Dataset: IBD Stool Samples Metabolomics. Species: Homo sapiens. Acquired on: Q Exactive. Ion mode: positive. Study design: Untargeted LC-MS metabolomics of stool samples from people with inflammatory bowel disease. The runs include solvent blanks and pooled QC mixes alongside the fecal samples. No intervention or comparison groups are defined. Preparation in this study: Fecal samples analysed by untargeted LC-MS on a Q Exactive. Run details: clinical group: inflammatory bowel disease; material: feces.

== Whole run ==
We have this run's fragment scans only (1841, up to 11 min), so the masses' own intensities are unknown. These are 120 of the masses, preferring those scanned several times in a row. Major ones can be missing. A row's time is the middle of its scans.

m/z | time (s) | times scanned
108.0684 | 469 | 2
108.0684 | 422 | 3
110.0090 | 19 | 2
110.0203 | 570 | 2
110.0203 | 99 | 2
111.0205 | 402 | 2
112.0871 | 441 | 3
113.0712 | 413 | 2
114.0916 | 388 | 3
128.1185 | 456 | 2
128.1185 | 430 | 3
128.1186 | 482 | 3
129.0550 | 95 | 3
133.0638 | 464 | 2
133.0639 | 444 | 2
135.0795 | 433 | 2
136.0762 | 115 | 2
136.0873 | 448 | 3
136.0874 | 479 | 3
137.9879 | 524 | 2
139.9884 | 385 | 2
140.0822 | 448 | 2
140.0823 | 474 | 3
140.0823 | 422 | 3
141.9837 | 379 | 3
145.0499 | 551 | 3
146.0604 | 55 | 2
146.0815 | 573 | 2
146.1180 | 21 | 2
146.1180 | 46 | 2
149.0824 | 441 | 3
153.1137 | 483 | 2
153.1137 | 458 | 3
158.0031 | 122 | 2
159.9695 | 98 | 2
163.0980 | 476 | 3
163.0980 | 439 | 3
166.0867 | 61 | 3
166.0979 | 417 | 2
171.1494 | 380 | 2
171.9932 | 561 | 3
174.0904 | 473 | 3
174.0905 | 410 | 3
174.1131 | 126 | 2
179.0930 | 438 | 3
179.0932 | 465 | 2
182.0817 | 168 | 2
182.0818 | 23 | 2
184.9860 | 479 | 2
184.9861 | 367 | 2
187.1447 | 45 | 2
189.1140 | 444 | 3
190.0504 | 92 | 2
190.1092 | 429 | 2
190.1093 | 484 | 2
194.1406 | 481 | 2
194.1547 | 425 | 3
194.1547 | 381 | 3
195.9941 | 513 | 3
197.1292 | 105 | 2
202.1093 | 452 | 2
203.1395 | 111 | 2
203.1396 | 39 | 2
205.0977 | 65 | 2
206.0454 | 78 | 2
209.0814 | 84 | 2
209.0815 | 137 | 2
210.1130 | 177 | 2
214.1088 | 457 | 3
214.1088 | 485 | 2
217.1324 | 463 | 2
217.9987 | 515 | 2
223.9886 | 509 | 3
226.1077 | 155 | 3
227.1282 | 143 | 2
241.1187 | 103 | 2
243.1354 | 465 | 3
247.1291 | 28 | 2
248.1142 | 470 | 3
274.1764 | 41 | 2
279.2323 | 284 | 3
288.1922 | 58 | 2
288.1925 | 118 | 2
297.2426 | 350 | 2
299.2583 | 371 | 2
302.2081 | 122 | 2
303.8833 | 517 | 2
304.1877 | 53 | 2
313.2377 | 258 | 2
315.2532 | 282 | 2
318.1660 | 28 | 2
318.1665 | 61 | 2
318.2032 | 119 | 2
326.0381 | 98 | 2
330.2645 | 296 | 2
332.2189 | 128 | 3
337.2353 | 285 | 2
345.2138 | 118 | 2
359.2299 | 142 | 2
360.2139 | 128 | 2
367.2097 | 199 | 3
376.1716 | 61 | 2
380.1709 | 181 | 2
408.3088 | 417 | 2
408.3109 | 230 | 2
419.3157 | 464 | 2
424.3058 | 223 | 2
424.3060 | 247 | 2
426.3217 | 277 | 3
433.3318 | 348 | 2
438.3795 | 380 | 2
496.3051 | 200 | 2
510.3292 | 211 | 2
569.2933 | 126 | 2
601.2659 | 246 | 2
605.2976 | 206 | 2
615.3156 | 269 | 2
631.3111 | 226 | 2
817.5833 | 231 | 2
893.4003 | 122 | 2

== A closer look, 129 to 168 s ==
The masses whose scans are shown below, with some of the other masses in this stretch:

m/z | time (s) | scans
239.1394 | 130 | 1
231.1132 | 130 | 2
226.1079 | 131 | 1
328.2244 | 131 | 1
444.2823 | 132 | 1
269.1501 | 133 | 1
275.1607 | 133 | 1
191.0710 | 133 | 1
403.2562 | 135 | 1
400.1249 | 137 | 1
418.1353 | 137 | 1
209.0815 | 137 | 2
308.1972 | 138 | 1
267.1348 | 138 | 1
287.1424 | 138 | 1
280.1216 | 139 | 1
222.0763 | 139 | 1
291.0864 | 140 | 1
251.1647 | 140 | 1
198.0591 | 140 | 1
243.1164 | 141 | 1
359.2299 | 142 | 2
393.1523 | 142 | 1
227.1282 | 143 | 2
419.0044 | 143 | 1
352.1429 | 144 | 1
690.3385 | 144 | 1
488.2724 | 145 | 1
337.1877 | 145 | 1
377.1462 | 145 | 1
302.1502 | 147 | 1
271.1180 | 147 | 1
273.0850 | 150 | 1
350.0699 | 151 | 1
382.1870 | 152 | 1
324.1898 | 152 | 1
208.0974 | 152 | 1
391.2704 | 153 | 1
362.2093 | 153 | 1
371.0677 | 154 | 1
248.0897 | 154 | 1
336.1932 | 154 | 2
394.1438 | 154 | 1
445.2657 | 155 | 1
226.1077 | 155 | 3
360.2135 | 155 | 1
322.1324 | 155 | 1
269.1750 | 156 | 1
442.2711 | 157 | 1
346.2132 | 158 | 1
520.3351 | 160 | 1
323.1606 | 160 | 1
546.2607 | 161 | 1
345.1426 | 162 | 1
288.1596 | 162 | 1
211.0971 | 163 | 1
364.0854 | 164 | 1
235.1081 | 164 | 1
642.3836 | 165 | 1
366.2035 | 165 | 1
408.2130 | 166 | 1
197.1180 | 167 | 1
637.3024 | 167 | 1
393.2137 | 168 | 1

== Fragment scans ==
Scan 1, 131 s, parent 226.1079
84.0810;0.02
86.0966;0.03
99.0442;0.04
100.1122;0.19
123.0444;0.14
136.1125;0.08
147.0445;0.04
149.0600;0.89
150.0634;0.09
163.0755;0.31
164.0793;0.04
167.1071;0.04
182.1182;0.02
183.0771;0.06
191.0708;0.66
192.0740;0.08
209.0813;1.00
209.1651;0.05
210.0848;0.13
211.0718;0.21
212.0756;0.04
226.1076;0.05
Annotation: Composition C11H16NO4+; not identified further.

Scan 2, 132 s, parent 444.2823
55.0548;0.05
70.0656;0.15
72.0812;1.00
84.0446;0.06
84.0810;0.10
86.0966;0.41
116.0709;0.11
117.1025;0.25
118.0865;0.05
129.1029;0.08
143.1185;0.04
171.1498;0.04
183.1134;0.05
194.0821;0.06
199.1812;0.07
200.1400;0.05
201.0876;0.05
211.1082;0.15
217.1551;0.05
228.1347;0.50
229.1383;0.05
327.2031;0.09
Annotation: Peaks explained: 228.1347 C10H18N3O3+, 211.1082 C10H15N2O3+, 117.1025 C5H13N2O+, 86.0966 C5H12N+, 72.0812 C4H10N+, 70.0656 C4H8N+. Likely formula C20H37N5O6 ([M+H]+, ion C20H38N5O6+).

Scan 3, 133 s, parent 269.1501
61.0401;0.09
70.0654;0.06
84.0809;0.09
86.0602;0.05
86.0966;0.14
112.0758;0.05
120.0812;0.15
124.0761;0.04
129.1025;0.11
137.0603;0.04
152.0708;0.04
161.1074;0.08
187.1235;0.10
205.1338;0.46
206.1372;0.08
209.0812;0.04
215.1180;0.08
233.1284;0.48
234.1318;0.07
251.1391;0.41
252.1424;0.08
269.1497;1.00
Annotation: Likely formula C13H20N2O4 ([M+H]+, ion C13H21N2O4+).

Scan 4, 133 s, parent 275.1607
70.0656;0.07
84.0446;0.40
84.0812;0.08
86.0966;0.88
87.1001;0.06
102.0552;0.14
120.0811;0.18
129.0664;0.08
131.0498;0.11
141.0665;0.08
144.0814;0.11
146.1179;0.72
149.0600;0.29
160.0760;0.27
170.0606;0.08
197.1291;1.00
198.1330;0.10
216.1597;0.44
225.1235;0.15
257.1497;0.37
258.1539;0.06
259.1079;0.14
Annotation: Likely formula C12H22N2O5 ([M+H]+, ion C12H23N2O5+). Class: Carboxylic acids and derivatives.
Chance of each structure for C12H22N2O5 [M+H]+:
  COC(=O)C(CC(C)C)NC(=O)C(N)CCC(=O)O (in silico) (0.18)
  something else (0.82)

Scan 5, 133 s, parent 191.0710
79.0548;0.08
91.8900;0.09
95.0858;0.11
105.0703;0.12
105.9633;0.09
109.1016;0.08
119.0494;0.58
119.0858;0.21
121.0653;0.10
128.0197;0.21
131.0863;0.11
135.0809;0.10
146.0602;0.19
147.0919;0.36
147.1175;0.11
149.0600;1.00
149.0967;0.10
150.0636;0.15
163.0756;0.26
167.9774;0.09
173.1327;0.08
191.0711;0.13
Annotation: Losses from the precursor: CO to 163.0756, C2H2O to 149.0600, C3H2O3 to 105.0703. Peaks explained: 149.0600 C9H9O2+, 119.0494 C8H7O+. Tentative composition C11H11O3+.

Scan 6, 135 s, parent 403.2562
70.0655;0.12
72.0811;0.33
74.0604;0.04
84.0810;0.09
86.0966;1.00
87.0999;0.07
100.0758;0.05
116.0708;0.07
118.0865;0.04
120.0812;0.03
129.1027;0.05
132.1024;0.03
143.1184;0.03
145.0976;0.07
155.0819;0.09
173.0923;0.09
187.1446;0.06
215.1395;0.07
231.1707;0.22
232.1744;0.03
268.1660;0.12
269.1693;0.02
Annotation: Likely formula C18H34N4O6 ([M+H]+, ion C18H35N4O6+).

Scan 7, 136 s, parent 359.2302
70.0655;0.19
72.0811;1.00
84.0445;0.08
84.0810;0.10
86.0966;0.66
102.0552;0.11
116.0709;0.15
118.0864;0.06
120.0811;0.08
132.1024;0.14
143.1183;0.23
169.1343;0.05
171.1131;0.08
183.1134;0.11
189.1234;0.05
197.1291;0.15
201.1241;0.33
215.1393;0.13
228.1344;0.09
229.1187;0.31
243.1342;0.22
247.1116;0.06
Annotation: Likely formula C16H30N4O5 ([M+H]+, ion C16H31N4O5+).

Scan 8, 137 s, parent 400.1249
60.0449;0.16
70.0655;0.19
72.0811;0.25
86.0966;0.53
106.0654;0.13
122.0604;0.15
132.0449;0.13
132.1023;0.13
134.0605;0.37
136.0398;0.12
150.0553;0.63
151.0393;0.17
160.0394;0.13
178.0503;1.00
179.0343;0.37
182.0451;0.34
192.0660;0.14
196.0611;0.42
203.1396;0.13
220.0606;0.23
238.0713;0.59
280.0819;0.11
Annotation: Composition C17H22NO10+; not identified further.
Chance of each structure:
  CC(=O)OCC(OC(C)=O)C(OC(C)=O)C1OC(C(=O)O)=CC2OC(C)=NC21 as [M+H]+ (0.26)
  CC(=O)NC1C(O)C=C(C(=O)O)OC1C(OC(C)=O)C(COC(C)=O)OC(C)=O as [M+H-H2O]+ (0.13)
  something else (0.61)

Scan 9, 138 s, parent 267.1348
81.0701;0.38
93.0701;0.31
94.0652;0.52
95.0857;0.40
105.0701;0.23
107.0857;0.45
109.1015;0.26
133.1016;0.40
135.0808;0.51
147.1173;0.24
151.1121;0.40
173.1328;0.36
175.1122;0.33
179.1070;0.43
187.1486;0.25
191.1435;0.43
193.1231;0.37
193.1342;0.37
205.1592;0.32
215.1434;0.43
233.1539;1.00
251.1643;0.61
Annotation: Losses from the precursor: C2H2O3 to 193.1342. Tentative composition C13H19N2O4+. A better scan would help confirm this.

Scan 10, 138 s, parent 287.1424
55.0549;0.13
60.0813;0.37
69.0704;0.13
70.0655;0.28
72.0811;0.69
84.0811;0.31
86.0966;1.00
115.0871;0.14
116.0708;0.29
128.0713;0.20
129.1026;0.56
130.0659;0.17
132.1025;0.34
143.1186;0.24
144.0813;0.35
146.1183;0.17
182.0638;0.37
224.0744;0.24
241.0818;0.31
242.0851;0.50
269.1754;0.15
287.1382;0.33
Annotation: Losses from the precursor: C2H7N to 242.0851. Fragments with one fitting formula: 132.1025 C6H14NO2+, 129.1026 C6H13N2O+, 86.0966 C5H12N+, 72.0811 C4H10N+, 60.0813 C3H10N+. Formula candidates: C13H23N2O3S+ 0.48.

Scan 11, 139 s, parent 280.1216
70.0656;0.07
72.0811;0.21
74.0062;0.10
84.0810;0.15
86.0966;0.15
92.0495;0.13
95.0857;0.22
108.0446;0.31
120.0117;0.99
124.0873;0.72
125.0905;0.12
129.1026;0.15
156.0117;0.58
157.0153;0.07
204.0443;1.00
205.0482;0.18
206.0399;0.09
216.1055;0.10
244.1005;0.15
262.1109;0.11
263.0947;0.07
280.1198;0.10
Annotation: Losses from the precursor: H2O to 262.1109, 2 H2O to 244.1005. Tentative composition C11H22NO5S+.

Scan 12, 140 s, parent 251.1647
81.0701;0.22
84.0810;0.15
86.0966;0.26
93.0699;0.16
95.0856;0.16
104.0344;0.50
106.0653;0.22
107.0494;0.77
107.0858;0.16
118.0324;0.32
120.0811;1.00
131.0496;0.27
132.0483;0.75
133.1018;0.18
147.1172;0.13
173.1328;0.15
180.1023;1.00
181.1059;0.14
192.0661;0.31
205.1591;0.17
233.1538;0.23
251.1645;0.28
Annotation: Losses from the precursor: H2O to 233.1538, CH2O2 to 205.1591. Fragments with one fitting formula: 133.1018 C10H13+, 107.0494 C7H7O+, 95.0856 C7H11+, 86.0966 C5H12N+, 81.0701 C6H9+.

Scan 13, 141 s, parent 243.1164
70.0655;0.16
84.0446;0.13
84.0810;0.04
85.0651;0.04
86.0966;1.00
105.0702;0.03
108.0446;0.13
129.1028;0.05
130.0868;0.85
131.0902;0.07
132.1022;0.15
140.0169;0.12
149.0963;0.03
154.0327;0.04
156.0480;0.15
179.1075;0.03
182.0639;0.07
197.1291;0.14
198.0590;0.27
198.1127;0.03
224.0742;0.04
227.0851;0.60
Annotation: Losses from the precursor: C2H7N to 198.0590. Tentative composition C11H19N2O2S+.

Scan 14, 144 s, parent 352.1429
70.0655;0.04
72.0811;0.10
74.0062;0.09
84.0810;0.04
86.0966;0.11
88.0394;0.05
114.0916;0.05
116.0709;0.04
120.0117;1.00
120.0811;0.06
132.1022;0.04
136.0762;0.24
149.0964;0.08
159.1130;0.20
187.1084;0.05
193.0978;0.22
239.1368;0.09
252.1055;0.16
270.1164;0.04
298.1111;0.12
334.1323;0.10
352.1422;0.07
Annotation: Losses from the precursor: 3 H2O to 298.1111. Tentative composition C14H26NO7S+.

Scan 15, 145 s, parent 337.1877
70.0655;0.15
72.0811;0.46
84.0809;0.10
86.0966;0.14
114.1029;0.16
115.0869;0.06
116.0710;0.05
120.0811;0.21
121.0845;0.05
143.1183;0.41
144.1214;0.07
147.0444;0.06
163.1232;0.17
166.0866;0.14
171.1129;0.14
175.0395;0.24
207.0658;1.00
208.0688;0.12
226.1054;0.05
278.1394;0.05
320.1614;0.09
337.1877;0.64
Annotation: Fragments: 207.0658 C11H11O4+, 143.1183 C7H15N2O+, 72.0811 C4H10N+. [M+H]+ of C16H24N4O4; probably Sinapoylagmatine, COc1cc(C=CC(=O)NCCCCN=C(N)N)cc(OC)c1O or a near isomer. Class: Cinnamic acids and derivatives.
Chance of each structure for C16H24N4O4 [M+H]+:
  Sinapoylagmatine, COc1cc(C=CC(=O)NCCCCN=C(N)N)cc(OC)c1O (0.32)
  something else (0.68)

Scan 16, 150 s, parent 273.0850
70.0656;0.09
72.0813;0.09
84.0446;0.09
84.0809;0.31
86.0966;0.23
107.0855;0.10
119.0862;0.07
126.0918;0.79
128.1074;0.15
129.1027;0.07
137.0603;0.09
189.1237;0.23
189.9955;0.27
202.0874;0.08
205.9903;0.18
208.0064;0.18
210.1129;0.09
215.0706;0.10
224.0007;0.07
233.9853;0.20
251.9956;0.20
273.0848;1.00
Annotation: Composition C12H14N2NaO4+; not identified further. Another ion of the same compound would help confirm this.

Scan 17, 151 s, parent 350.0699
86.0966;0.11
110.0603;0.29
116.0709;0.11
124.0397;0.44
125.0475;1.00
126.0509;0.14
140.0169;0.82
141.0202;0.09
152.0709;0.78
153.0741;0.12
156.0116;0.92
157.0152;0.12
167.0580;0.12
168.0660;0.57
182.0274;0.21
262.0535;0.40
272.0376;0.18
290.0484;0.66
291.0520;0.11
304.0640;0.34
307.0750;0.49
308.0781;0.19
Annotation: Losses from the precursor: CH2O2 to 304.0640, C2H4O2 to 290.0484. Peaks explained: 156.0116 C6H6NO2S+, 140.0169 C6H6NOS+. Tentative composition C16H16NO6S+.

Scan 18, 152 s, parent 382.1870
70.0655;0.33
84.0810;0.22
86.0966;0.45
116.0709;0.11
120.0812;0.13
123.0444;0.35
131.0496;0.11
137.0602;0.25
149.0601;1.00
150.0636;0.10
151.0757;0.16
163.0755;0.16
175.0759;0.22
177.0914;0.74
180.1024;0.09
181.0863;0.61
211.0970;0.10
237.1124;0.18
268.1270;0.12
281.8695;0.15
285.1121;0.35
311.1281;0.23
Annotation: Tentative composition C19H28NO7+.

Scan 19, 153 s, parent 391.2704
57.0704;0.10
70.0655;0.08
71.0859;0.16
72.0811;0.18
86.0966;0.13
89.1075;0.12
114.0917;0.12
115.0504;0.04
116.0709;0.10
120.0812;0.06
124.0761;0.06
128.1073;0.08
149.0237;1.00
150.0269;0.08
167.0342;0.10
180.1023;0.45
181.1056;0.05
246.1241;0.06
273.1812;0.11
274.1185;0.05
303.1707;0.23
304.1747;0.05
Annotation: Fragments with one fitting formula: 114.0917 C6H12NO+, 89.1075 C4H13N2+, 86.0966 C5H12N+, 72.0811 C4H10N+, 71.0859 C5H11+. Formula candidates: C21H35N4O3+ 0.40.

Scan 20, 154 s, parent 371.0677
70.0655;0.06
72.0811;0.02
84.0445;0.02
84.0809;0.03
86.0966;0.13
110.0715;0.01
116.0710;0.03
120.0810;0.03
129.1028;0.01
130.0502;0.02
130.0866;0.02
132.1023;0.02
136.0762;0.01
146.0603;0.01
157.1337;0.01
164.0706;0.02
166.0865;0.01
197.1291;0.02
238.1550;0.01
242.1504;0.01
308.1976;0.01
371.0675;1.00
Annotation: Fragments with one fitting formula: 120.0810 C8H10N+, 116.0710 C5H10NO2+, 86.0966 C5H12N+, 84.0809 C5H10N+, 70.0655 C4H8N+. Formula candidates: C15H17Cl2N4O3+ 0.15.

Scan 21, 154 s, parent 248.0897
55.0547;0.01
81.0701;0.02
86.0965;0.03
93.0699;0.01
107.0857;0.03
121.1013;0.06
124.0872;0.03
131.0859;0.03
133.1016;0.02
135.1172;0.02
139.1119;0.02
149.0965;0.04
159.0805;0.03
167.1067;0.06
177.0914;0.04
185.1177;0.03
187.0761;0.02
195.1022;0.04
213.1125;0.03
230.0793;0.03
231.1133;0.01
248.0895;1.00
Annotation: Losses from the precursor: H2O to 230.0793. Tentative composition C11H15NNaO4+.

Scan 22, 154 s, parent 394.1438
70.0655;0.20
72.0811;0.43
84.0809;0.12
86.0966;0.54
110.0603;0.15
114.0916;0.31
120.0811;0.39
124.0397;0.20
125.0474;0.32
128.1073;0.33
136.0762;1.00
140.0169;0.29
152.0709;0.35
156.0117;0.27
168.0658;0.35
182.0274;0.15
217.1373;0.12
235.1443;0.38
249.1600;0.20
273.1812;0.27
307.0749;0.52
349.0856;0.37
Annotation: Losses from the precursor: C2H7N to 349.0856. Tentative composition C18H24N3O5S+. Another ion of the same compound would help confirm this.

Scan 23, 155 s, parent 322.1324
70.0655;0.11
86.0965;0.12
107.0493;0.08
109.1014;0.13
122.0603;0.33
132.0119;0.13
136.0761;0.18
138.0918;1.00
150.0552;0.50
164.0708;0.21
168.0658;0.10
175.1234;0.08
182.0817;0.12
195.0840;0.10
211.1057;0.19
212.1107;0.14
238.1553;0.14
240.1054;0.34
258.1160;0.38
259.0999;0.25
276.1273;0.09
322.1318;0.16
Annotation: Losses from the precursor: CH2O2 + H2O to 258.1160. Likely formula C13H23NO6S ([M+H]+, ion C13H24NO6S+). Class: Carboxylic acids and derivatives. A better scan would help confirm this.

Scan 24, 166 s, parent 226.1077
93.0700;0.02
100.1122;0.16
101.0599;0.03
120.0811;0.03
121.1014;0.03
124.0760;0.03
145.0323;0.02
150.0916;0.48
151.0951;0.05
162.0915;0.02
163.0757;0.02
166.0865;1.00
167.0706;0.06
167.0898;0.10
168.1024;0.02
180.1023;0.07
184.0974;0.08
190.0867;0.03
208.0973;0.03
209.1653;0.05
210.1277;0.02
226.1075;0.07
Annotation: Peaks explained: 184.0974 C9H14NO3+, 166.0865 C9H12NO2+, 150.0916 C9H12NO+. Likely formula C11H15NO4 ([M+H]+, ion C11H16NO4+).

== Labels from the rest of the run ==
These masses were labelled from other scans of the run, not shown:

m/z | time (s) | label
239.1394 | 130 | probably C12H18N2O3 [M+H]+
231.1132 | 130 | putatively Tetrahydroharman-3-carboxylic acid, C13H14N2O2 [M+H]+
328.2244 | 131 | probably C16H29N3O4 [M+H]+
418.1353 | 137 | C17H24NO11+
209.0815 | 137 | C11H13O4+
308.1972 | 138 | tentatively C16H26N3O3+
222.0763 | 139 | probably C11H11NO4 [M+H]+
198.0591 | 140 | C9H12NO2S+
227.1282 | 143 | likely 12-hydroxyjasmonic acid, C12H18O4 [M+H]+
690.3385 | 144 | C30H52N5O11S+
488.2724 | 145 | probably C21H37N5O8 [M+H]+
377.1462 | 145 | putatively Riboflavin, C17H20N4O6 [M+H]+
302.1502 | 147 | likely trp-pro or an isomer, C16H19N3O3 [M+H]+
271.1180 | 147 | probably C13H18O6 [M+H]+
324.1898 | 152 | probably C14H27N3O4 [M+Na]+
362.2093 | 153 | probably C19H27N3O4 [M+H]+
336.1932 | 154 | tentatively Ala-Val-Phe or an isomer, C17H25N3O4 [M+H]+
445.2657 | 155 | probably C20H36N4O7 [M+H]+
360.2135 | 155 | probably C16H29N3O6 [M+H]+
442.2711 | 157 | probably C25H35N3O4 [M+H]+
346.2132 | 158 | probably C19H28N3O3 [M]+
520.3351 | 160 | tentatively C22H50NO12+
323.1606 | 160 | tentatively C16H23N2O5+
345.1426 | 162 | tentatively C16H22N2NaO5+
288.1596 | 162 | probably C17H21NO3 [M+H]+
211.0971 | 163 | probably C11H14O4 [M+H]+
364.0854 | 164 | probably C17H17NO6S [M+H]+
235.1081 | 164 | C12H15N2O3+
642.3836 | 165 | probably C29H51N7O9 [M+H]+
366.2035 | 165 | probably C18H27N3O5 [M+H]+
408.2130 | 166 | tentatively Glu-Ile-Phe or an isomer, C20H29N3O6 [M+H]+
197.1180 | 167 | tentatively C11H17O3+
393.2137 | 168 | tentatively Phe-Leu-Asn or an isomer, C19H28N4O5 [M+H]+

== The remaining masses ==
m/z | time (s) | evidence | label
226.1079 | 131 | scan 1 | C11H16NO4+
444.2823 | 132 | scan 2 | probably C20H37N5O6 [M+H]+
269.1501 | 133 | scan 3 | probably C13H20N2O4 [M+H]+
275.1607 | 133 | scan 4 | probably C12H22N2O5 [M+H]+
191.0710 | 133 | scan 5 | tentatively C11H11O3+
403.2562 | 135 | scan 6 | probably C18H34N4O6 [M+H]+
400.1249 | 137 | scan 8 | C17H22NO10+
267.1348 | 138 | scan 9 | tentatively C13H19N2O4+
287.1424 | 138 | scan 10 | not assigned
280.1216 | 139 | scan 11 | tentatively C11H22NO5S+
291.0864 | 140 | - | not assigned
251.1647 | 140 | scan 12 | not assigned
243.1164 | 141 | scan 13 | tentatively C11H19N2O2S+
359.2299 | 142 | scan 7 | probably C16H30N4O5 [M+H]+
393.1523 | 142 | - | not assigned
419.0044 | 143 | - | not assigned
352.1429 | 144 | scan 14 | tentatively C14H26NO7S+
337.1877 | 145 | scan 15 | likely Sinapoylagmatine or an isomer, C16H24N4O4 [M+H]+
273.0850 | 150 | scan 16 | probably C12H14N2NaO4+
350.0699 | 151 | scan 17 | tentatively C16H16NO6S+
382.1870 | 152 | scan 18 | tentatively C19H28NO7+
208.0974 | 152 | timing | probably [M+H-H2O]+ of the molecule that gives 226.1077 (C11H15NO4)
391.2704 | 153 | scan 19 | not assigned
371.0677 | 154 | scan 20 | not assigned
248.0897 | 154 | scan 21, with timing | probably [M+Na]+ of the molecule that gives 226.1077 (C11H15NO4)
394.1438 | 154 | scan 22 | tentatively C18H24N3O5S+
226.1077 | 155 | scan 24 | probably C11H15NO4 [M+H]+
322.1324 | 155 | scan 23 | probably C13H23NO6S [M+H]+
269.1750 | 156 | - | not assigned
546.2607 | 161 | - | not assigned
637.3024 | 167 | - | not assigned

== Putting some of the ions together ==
- At 155 s, 3 masses probably come from one molecule, C11H15NO4: 226.1077 [M+H]+, 248.0897 [M+Na]+ and 208.0974 [M+H-H2O]+.